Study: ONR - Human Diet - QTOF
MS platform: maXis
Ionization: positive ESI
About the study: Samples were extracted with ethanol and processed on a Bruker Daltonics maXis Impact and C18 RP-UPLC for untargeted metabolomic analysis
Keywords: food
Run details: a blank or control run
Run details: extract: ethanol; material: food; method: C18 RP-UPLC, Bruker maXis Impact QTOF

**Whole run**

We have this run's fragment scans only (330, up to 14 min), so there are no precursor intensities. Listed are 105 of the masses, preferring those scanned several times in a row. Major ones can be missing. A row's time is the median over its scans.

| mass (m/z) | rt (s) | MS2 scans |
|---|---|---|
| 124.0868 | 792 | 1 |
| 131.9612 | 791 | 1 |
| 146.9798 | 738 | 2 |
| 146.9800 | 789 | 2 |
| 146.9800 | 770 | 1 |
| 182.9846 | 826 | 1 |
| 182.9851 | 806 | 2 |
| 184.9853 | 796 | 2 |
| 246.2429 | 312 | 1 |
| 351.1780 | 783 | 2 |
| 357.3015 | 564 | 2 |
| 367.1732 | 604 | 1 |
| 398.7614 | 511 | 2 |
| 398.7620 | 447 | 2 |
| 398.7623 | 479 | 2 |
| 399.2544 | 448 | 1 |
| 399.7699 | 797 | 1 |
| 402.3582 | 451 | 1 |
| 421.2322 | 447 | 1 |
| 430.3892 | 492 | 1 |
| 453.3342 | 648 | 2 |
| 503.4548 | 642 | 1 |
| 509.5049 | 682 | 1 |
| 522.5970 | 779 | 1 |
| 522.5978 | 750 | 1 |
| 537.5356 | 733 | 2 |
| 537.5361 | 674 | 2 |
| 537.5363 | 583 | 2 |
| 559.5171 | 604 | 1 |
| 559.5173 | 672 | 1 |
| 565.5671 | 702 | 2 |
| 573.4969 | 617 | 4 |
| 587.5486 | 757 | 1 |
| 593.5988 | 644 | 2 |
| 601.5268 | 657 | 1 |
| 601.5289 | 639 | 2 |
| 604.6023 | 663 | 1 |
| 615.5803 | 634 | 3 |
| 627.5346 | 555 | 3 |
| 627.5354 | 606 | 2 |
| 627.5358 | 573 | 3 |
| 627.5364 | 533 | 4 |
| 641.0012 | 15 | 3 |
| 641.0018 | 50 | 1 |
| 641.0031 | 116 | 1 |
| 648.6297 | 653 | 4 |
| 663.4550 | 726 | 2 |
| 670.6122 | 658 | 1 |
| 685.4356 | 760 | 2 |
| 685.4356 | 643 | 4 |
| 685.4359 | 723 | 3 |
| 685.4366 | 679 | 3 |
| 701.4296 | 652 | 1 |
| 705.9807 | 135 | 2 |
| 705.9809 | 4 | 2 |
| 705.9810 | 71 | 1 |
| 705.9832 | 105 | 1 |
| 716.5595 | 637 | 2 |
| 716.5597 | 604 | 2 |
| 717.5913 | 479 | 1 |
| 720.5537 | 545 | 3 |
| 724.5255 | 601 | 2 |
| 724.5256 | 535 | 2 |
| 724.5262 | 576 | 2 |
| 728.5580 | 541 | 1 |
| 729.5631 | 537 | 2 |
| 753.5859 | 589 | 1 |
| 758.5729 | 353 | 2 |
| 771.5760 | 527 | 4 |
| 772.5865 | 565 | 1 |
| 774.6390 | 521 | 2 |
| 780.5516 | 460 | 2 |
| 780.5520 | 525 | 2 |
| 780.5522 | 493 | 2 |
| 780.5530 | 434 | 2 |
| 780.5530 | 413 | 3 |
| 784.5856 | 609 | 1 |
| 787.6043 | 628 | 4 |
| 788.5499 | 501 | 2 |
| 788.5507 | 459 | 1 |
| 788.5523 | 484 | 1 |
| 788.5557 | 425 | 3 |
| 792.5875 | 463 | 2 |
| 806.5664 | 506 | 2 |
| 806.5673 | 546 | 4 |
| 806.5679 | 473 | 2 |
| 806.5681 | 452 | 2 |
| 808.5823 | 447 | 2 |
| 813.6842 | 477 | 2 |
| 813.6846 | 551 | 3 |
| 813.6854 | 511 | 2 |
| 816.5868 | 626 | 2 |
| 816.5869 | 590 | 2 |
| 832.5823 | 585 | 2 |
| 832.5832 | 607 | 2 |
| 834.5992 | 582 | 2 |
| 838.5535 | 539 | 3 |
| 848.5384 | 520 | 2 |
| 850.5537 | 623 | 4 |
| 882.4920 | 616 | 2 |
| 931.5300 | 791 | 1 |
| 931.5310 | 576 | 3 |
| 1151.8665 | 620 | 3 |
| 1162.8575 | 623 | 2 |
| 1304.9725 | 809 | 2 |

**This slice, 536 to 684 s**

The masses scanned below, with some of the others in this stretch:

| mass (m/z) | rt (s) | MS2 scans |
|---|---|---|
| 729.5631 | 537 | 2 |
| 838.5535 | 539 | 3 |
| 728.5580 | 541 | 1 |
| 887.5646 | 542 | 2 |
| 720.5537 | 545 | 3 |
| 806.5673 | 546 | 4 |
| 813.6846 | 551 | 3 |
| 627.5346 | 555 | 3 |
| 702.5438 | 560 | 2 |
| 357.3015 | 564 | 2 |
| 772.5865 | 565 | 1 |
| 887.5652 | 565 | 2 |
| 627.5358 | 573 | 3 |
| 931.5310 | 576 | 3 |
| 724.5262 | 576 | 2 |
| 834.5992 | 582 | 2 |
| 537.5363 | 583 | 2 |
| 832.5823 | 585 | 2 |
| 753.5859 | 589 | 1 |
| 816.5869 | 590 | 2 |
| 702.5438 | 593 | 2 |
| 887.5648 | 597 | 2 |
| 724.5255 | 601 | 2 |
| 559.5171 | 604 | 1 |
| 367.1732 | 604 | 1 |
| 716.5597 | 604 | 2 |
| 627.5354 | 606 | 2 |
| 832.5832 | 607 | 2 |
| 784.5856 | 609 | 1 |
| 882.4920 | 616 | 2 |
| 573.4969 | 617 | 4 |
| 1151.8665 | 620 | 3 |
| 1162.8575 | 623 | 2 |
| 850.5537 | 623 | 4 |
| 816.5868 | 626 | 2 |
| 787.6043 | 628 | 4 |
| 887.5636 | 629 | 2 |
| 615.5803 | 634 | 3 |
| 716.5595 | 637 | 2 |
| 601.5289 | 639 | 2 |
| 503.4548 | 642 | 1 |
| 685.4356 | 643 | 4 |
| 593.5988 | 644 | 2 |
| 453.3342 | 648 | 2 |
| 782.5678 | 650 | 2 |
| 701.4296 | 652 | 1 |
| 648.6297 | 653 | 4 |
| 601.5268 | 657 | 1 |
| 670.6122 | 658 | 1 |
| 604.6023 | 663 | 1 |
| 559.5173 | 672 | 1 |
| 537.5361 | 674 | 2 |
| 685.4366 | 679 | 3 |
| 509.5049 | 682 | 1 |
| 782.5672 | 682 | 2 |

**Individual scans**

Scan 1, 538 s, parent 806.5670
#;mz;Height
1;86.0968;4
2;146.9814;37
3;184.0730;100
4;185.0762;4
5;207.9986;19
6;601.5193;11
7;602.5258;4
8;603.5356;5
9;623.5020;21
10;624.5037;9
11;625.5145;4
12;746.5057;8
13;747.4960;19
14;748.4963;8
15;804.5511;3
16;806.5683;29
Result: Likely formula C46H80NO8P ([M+H]+, ion C46H81NO8P+). Likely class: Glycerophospholipids.
Peak formulas, by exact mass:
  601.5193 = C39H69O4+
  602.5258 = C35H73NO4P+
  603.5356 = C39H71O4+
  747.4960 = C43H72O8P+ (C3H9N lost)
  806.5683 = precursor

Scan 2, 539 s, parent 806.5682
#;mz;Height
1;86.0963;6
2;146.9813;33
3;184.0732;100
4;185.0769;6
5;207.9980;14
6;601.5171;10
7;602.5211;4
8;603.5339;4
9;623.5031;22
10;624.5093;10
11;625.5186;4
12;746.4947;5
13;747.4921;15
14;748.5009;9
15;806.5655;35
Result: Likely formula C46H80NO8P ([M+H]+, ion C46H81NO8P+). Likely class: Glycerophospholipids.
Peak formulas, by exact mass:
  86.0963 = C5H12N+
  806.5655 = precursor

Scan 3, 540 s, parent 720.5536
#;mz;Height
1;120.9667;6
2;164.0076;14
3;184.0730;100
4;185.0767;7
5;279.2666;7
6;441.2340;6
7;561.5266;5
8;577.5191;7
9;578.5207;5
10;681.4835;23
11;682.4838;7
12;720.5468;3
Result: PC 31:0, C39H78NO8P, [M+H]+; phosphatidylcholine by its class-specific fragments.
Peak formulas, by exact mass:
  577.5191 = C37H69O4+
  720.5468 = precursor

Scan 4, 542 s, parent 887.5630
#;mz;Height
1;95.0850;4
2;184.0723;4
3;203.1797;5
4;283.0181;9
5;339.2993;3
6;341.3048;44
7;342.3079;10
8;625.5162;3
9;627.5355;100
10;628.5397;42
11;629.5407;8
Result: Likely formula C47H83O13P ([M+H]+, ion C47H84O13P+). Likely class: Glycerophospholipids.
Peak formulas, by exact mass:
  95.0850 = C7H11+
  203.1797 = C15H23+
  341.3048 = C21H41O3+
  627.5355 = C41H71O4+

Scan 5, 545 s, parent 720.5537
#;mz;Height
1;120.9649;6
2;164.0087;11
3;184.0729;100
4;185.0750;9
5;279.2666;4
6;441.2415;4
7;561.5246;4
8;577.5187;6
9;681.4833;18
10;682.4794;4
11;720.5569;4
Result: phosphatidylcholine; PC 31:0; C39H78NO8P; [M+H]+. Sum composition; the individual chains are not resolved.
Peak formulas, by exact mass:
  577.5187 = C37H69O4+
  720.5569 = precursor

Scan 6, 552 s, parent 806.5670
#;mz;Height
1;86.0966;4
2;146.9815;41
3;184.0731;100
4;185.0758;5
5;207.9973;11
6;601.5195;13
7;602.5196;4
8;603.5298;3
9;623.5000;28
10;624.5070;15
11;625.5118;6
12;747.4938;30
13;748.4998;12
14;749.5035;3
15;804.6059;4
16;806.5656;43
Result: Likely formula C46H80NO8P ([M+H]+, ion C46H81NO8P+). Likely class: Glycerophospholipids.
Peak formulas, by exact mass:
  86.0966 = C5H12N+
  601.5195 = C39H69O4+
  623.5000 = C34H72O7P+ (C12H9NO lost)
  806.5656 = precursor

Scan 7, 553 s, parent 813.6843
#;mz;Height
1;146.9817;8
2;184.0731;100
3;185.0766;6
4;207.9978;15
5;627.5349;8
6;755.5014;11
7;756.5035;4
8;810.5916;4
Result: Lipid SM 42:2;O2 (C47H93N2O6P, [M+H]+); chains and positions are not fixed. This scan alone may not settle the call.

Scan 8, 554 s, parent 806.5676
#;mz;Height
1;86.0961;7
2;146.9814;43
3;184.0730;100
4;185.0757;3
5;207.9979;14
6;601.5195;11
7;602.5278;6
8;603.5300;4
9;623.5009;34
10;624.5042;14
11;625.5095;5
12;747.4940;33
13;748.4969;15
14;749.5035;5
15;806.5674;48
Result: Likely formula C46H80NO8P ([M+H]+, ion C46H81NO8P+). Likely class: Glycerophospholipids.
Peak formulas, by exact mass:
  86.0961 = C5H12N+
  601.5195 = C39H69O4+
  602.5278 = C35H73NO4P+
  623.5009 = C34H72O7P+ (C12H9NO lost)
  806.5674 = precursor

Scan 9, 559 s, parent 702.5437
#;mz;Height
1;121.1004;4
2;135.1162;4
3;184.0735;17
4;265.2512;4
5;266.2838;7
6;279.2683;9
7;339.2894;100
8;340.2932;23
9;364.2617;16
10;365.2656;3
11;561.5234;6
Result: Ion formula C39H77NO7P+; adduct and structure open. Likely class: Glycerophospholipids.
Peak formulas, by exact mass:
  121.1004 = C9H13+
  135.1162 = C10H15+
  266.2838 = C18H36N+
  279.2683 = C19H35O+
  339.2894 = C21H39O3+
  364.2617 = C18H39NO4P+
  561.5234 = C37H69O3+ (C2H8NO4P lost)

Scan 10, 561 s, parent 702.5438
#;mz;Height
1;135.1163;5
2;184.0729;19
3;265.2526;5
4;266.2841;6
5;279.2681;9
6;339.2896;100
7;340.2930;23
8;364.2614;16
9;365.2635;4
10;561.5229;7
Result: Ion formula C39H77NO7P+; adduct and structure open.
Peak formulas, by exact mass:
  135.1163 = C10H15+
  265.2526 = C18H33O+
  266.2841 = C18H36N+
  279.2681 = C19H35O+
  339.2896 = C21H39O3+
  364.2614 = C18H39NO4P+
  561.5229 = C37H69O3+ (C2H8NO4P lost)

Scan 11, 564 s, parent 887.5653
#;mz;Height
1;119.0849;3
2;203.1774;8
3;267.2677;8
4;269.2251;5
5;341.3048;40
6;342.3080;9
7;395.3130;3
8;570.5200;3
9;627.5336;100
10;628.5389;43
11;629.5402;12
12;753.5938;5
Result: Likely formula C47H83O13P ([M+H]+, ion C47H84O13P+). Likely class: Glycerophospholipids.
Peak formulas, by exact mass:
  267.2677 = C18H35O+
  341.3048 = C21H41O3+
  627.5336 = C41H71O4+

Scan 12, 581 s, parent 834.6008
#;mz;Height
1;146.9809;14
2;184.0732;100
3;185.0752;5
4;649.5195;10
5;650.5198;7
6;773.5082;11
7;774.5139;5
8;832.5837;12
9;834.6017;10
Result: Lipid PC 40:6 (C48H84NO8P, [M+H]+); chains and positions are not fixed.
Peak formulas, by exact mass:
  649.5195 = C43H69O4+
  834.6017 = precursor

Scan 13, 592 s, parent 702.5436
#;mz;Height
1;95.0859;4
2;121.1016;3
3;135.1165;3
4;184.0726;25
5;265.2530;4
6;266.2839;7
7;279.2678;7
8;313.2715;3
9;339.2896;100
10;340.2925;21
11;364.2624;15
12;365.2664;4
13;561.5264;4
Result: Ion formula C39H77NO7P+; adduct and structure open.
Peak formulas, by exact mass:
  266.2839 = C18H36N+
  279.2678 = C19H35O+
  339.2896 = C21H39O3+
  364.2624 = C18H39NO4P+

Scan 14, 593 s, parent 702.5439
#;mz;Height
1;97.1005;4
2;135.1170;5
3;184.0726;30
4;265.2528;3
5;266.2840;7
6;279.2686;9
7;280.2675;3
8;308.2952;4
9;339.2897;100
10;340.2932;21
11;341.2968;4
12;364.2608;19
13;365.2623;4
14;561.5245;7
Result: Ion formula C39H77NO7P+; adduct and structure open. Likely class: Glycerophospholipids.
Peak formulas, by exact mass:
  97.1005 = C7H13+
  135.1170 = C10H15+
  266.2840 = C18H36N+
  279.2686 = C19H35O+
  339.2897 = C21H39O3+
  364.2608 = C18H39NO4P+
  561.5245 = C37H69O3+ (C2H8NO4P lost)

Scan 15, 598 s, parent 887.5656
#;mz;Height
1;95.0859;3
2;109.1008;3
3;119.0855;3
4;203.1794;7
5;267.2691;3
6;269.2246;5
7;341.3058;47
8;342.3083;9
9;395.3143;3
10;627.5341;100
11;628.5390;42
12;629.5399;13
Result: Likely formula C47H83O13P ([M+H]+, ion C47H84O13P+). Likely class: Glycerophospholipids.
Peak formulas, by exact mass:
  203.1794 = C15H23+
  341.3058 = C21H41O3+
  627.5341 = C41H71O4+

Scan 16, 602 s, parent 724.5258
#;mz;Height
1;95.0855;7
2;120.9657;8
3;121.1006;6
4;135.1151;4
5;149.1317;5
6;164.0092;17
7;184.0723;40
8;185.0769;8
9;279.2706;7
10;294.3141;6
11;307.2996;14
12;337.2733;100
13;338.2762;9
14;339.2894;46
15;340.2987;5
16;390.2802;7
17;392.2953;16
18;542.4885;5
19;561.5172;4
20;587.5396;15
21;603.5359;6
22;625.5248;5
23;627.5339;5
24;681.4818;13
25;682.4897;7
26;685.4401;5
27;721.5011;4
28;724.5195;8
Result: Tentatively the lipid PE O-34:2 (C39H76NO7P, [M+Na]+). This ion alone may not settle the call.
Peak formulas, by exact mass:
  95.0855 = C7H11+
  121.1006 = C9H13+
  149.1317 = C11H17+
  164.0092 = C2H8NNaO4P+
  307.2996 = C21H39O+
  337.2733 = C21H37O3+
  339.2894 = C21H39O3+
  390.2802 = C27H36NO+
  392.2953 = C27H38NO+
  627.5339 = C39H72NaO4+ (H4NO3P lost)
  681.4818 = C37H71NaO7P+ (C2H5N lost)
  724.5195 = precursor

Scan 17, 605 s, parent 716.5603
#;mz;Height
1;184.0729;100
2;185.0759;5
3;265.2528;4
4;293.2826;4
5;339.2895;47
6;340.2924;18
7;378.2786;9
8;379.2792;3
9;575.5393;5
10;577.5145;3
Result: Lipid: PC O-32:2 (C40H78NO7P, [M+H]+). Only the total of carbons and double bonds is known.
Peak formulas, by exact mass:
  339.2895 = C21H39O3+
  378.2786 = C26H36NO+
  575.5393 = C38H71O3+ (C2H8NO4P lost)

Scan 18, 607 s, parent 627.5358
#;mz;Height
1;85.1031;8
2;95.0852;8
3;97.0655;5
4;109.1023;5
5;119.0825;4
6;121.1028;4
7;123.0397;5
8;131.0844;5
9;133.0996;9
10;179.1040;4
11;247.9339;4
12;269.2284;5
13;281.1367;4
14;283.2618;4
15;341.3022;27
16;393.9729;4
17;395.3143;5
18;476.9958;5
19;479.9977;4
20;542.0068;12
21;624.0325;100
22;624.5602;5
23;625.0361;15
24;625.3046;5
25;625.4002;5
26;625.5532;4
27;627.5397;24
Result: Tentative composition C41H71O4+. This spectrum alone may not be enough to confirm it. Much of the strong signal is not assigned to this ion.

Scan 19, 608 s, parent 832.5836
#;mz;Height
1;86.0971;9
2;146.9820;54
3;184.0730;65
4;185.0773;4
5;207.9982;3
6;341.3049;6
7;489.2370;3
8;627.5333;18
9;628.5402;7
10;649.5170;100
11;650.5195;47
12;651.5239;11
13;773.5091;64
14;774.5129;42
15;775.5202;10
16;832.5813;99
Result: Tentative composition C46H84NNaO8P+. Likely class: Glycerophospholipids.
Peak formulas, by exact mass:
  86.0971 = C5H12N+
  146.9820 = C2H5NaO4P+
  341.3049 = C21H41O3+
  628.5402 = C35H76NNaO4P+
  773.5091 = C43H75NaO8P+ (C3H9N lost)
  832.5813 = precursor

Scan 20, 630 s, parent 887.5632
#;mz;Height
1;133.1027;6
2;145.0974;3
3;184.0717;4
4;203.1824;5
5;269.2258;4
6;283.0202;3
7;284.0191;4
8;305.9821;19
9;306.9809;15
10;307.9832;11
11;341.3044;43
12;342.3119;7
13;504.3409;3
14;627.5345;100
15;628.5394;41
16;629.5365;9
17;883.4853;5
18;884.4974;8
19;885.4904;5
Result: Likely formula C45H85O13P ([M+Na]+, ion C45H85NaO13P+). Likely class: Glycerophospholipids. This scan alone may not settle the call.
Peak formulas, by exact mass:
  269.2258 = C20H29+
  341.3044 = C21H41O3+

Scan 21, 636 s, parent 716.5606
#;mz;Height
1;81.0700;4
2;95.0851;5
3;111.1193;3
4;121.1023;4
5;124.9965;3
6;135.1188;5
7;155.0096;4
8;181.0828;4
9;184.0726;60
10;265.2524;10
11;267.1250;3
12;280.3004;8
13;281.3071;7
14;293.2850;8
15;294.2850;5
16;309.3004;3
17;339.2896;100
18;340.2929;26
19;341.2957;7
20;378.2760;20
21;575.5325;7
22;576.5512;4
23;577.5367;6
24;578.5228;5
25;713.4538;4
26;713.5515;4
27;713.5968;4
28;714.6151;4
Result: Lipid: PC O-32:2 (C40H78NO7P, [M+H]+). Only the total of carbons and double bonds is known.
Peak formulas, by exact mass:
  95.0851 = C7H11+
  265.2524 = C18H33O+
  280.3004 = C19H38N+
  293.2850 = C20H37O+
  339.2896 = C21H39O3+
  378.2760 = C19H41NO4P+

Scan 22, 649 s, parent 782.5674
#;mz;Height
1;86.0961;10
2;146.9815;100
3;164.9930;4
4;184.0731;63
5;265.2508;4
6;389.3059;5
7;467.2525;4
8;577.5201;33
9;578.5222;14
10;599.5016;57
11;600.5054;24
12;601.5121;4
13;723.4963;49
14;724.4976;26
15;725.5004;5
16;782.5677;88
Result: Likely formula C42H82NO8P ([M+Na]+, ion C42H82NNaO8P+). Likely class: Glycerophospholipids.
Peak formulas, by exact mass:
  86.0961 = C5H12N+
  146.9815 = C2H5NaO4P+
  389.3059 = C25H41O3+
  577.5201 = C37H69O4+
  599.5016 = C37H68NaO4+ (C5H14NO4P lost)
  782.5677 = precursor

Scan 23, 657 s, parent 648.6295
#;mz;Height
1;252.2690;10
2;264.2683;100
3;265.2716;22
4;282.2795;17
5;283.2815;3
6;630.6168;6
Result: Fragments are those of a ceramide. Mass fits Cer 18:1;O2/24:1, C42H81NO3, as [M+H]+.
Peak formulas, by exact mass:
  252.2690 = C17H34N+
  264.2683 = C18H34N+
  282.2795 = C18H36NO+

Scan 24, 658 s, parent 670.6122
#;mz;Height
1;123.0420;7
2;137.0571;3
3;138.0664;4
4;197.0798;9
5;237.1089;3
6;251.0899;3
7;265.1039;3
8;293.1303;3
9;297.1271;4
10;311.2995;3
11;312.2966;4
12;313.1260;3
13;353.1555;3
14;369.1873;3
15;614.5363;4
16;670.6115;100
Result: Comes out with scan 23, and the two masses fit one molecule, C42H81NO3, as [M+H]+ there and [M+Na]+ here. So this ion is probably C42H81NNaO3+.

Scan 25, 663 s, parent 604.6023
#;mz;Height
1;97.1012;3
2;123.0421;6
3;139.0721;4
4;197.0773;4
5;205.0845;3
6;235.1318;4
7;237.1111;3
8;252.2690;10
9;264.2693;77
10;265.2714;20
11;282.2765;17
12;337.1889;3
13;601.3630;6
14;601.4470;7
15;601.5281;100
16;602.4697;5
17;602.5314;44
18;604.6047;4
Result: [M+H-H2O]+ of Cer 18:1;O2/22:0, C40H79NO3 (rule-based lipid annotation). Double-bond positions are not determined.
Peak formulas, by exact mass:
  252.2690 = C17H34N+
  264.2693 = C18H34N+
  604.6047 = precursor

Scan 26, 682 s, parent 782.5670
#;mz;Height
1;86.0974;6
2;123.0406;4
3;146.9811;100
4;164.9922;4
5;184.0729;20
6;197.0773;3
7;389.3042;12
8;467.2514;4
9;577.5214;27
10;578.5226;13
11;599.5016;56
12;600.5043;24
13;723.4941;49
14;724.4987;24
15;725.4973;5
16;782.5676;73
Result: Likely formula C42H82NO8P ([M+Na]+, ion C42H82NNaO8P+). Likely class: Glycerophospholipids.
Peak formulas, by exact mass:
  86.0974 = C5H12N+
  146.9811 = C2H5NaO4P+
  389.3042 = C25H41O3+
  577.5214 = C40H67NO+•
  599.5016 = C37H68NaO4+ (C5H14NO4P lost)
  723.4941 = C39H73NaO8P+ (C3H9N lost)
  782.5676 = precursor

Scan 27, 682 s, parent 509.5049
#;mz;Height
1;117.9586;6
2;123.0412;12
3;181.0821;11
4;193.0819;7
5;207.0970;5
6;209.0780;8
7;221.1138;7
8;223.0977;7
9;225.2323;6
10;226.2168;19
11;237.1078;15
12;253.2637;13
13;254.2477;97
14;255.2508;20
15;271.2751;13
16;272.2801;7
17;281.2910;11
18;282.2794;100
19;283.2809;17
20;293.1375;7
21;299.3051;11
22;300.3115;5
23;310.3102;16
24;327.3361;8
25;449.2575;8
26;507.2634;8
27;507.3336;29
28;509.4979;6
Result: Likely formula C32H64N2O2 ([M+H]+, ion C32H65N2O2+). Likely class: Fatty Acyls.
Peak formulas, by exact mass:
  225.2323 = C14H29N2+
  226.2168 = C14H28NO+
  253.2637 = C16H33N2+
  254.2477 = C16H32NO+
  271.2751 = C16H35N2O+
  282.2794 = C18H36NO+
  299.3051 = C18H39N2O+
  310.3102 = C20H40NO+ (C12H25NO lost)
Chance of each structure for C32H64N2O2 [M+H]+:
  0.50 N-[2-(tetradecanoylamino)ethyl]hexadecanamide, CCCCCCCCCCCCCCCC(=O)NCCNC(=O)CCCCCCCCCCCCC
  0.50 something else

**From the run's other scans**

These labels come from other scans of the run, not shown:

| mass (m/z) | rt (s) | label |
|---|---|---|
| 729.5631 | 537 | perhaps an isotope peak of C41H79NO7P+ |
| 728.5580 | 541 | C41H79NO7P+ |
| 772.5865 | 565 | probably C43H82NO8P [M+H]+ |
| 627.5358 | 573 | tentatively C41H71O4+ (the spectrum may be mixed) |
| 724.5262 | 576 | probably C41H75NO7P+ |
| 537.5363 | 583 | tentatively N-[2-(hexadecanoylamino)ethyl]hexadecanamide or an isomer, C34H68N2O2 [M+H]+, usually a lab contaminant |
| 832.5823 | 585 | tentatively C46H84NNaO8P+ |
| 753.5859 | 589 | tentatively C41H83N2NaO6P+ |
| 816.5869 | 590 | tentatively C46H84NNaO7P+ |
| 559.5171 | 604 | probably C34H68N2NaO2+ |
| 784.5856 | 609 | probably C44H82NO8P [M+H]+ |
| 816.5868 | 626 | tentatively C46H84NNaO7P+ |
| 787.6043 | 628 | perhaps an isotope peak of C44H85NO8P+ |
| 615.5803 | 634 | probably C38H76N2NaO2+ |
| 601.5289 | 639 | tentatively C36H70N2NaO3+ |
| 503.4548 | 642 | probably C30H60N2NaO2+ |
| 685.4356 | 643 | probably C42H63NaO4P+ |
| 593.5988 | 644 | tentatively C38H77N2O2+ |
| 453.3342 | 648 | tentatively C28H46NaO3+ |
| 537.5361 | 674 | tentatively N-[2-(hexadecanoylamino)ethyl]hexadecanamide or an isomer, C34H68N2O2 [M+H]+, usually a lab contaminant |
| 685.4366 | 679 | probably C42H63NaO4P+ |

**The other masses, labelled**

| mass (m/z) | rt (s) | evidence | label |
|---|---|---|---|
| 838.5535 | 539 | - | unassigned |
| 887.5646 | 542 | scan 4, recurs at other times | probably C47H83O13P [M+H]+ (perhaps background, or a peak's tail) |
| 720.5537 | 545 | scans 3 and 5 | PC 31:0, C39H78NO8P [M+H]+ |
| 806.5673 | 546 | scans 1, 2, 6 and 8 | probably C46H80NO8P [M+H]+ |
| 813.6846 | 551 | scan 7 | likely SM 42:2;O2, C47H93N2O6P [M+H]+ |
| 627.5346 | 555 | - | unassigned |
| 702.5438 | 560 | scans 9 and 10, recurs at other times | C39H77NO7P+ (perhaps background, or a peak's tail) |
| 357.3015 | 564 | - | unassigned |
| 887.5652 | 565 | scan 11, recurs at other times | probably C47H83O13P [M+H]+ (perhaps background, or a peak's tail) |
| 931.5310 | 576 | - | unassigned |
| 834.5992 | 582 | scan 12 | PC 40:6, C48H84NO8P [M+H]+ |
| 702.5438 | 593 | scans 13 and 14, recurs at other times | C39H77NO7P+ (perhaps background, or a peak's tail) |
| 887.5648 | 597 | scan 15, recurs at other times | probably C47H83O13P [M+H]+ (perhaps background, or a peak's tail) |
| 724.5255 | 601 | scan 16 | tentatively PE O-34:2, C39H76NO7P [M+Na]+ |
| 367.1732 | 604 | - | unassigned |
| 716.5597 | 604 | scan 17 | PC O-32:2, C40H78NO7P [M+H]+ |
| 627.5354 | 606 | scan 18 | tentatively C41H71O4+ (the spectrum may be mixed) |
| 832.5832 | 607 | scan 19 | tentatively C46H84NNaO8P+ |
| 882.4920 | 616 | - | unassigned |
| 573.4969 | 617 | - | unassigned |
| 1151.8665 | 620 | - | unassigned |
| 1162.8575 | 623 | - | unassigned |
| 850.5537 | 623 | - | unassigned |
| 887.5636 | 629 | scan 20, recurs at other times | probably C45H85O13P [M+Na]+ (perhaps background, or a peak's tail) |
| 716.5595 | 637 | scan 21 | PC O-32:2, C40H78NO7P [M+H]+ |
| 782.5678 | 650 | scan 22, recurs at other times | probably C42H82NO8P [M+Na]+ (perhaps background, or a peak's tail) |
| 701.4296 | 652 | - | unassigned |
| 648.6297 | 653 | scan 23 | Cer 18:1;O2/24:1, C42H81NO3 [M+H]+ |
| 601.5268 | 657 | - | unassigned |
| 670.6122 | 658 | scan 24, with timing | probably [M+Na]+ of the molecule that gives 648.6297 (Cer 18:1;O2/24:1) |
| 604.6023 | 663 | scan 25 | Cer 18:1;O2/22:0, C40H79NO3 [M+H-H2O]+ |
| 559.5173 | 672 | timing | probably [M+Na]+ of the molecule that gives 537.5361 (tentatively N-[2-(hexadecanoylamino)ethyl]hexadecanamide or an isomer), usually a lab contaminant |
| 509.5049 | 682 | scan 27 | probably C32H64N2O2 [M+H]+ |
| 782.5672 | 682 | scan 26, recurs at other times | probably C42H82NO8P [M+Na]+ (perhaps background, or a peak's tail) |

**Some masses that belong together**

- At 653 s, 2 masses probably come from one molecule, Cer 18:1;O2/24:1 (C42H81NO3): 648.6297 [M+H]+ and 670.6122 [M+Na]+.
- At 674 s, 2 masses probably come from one molecule, tentatively N-[2-(hexadecanoylamino)ethyl]hexadecanamide or an isomer (C34H68N2O2), usually a lab contaminant: 537.5361 [M+H]+ and 559.5173 [M+Na]+.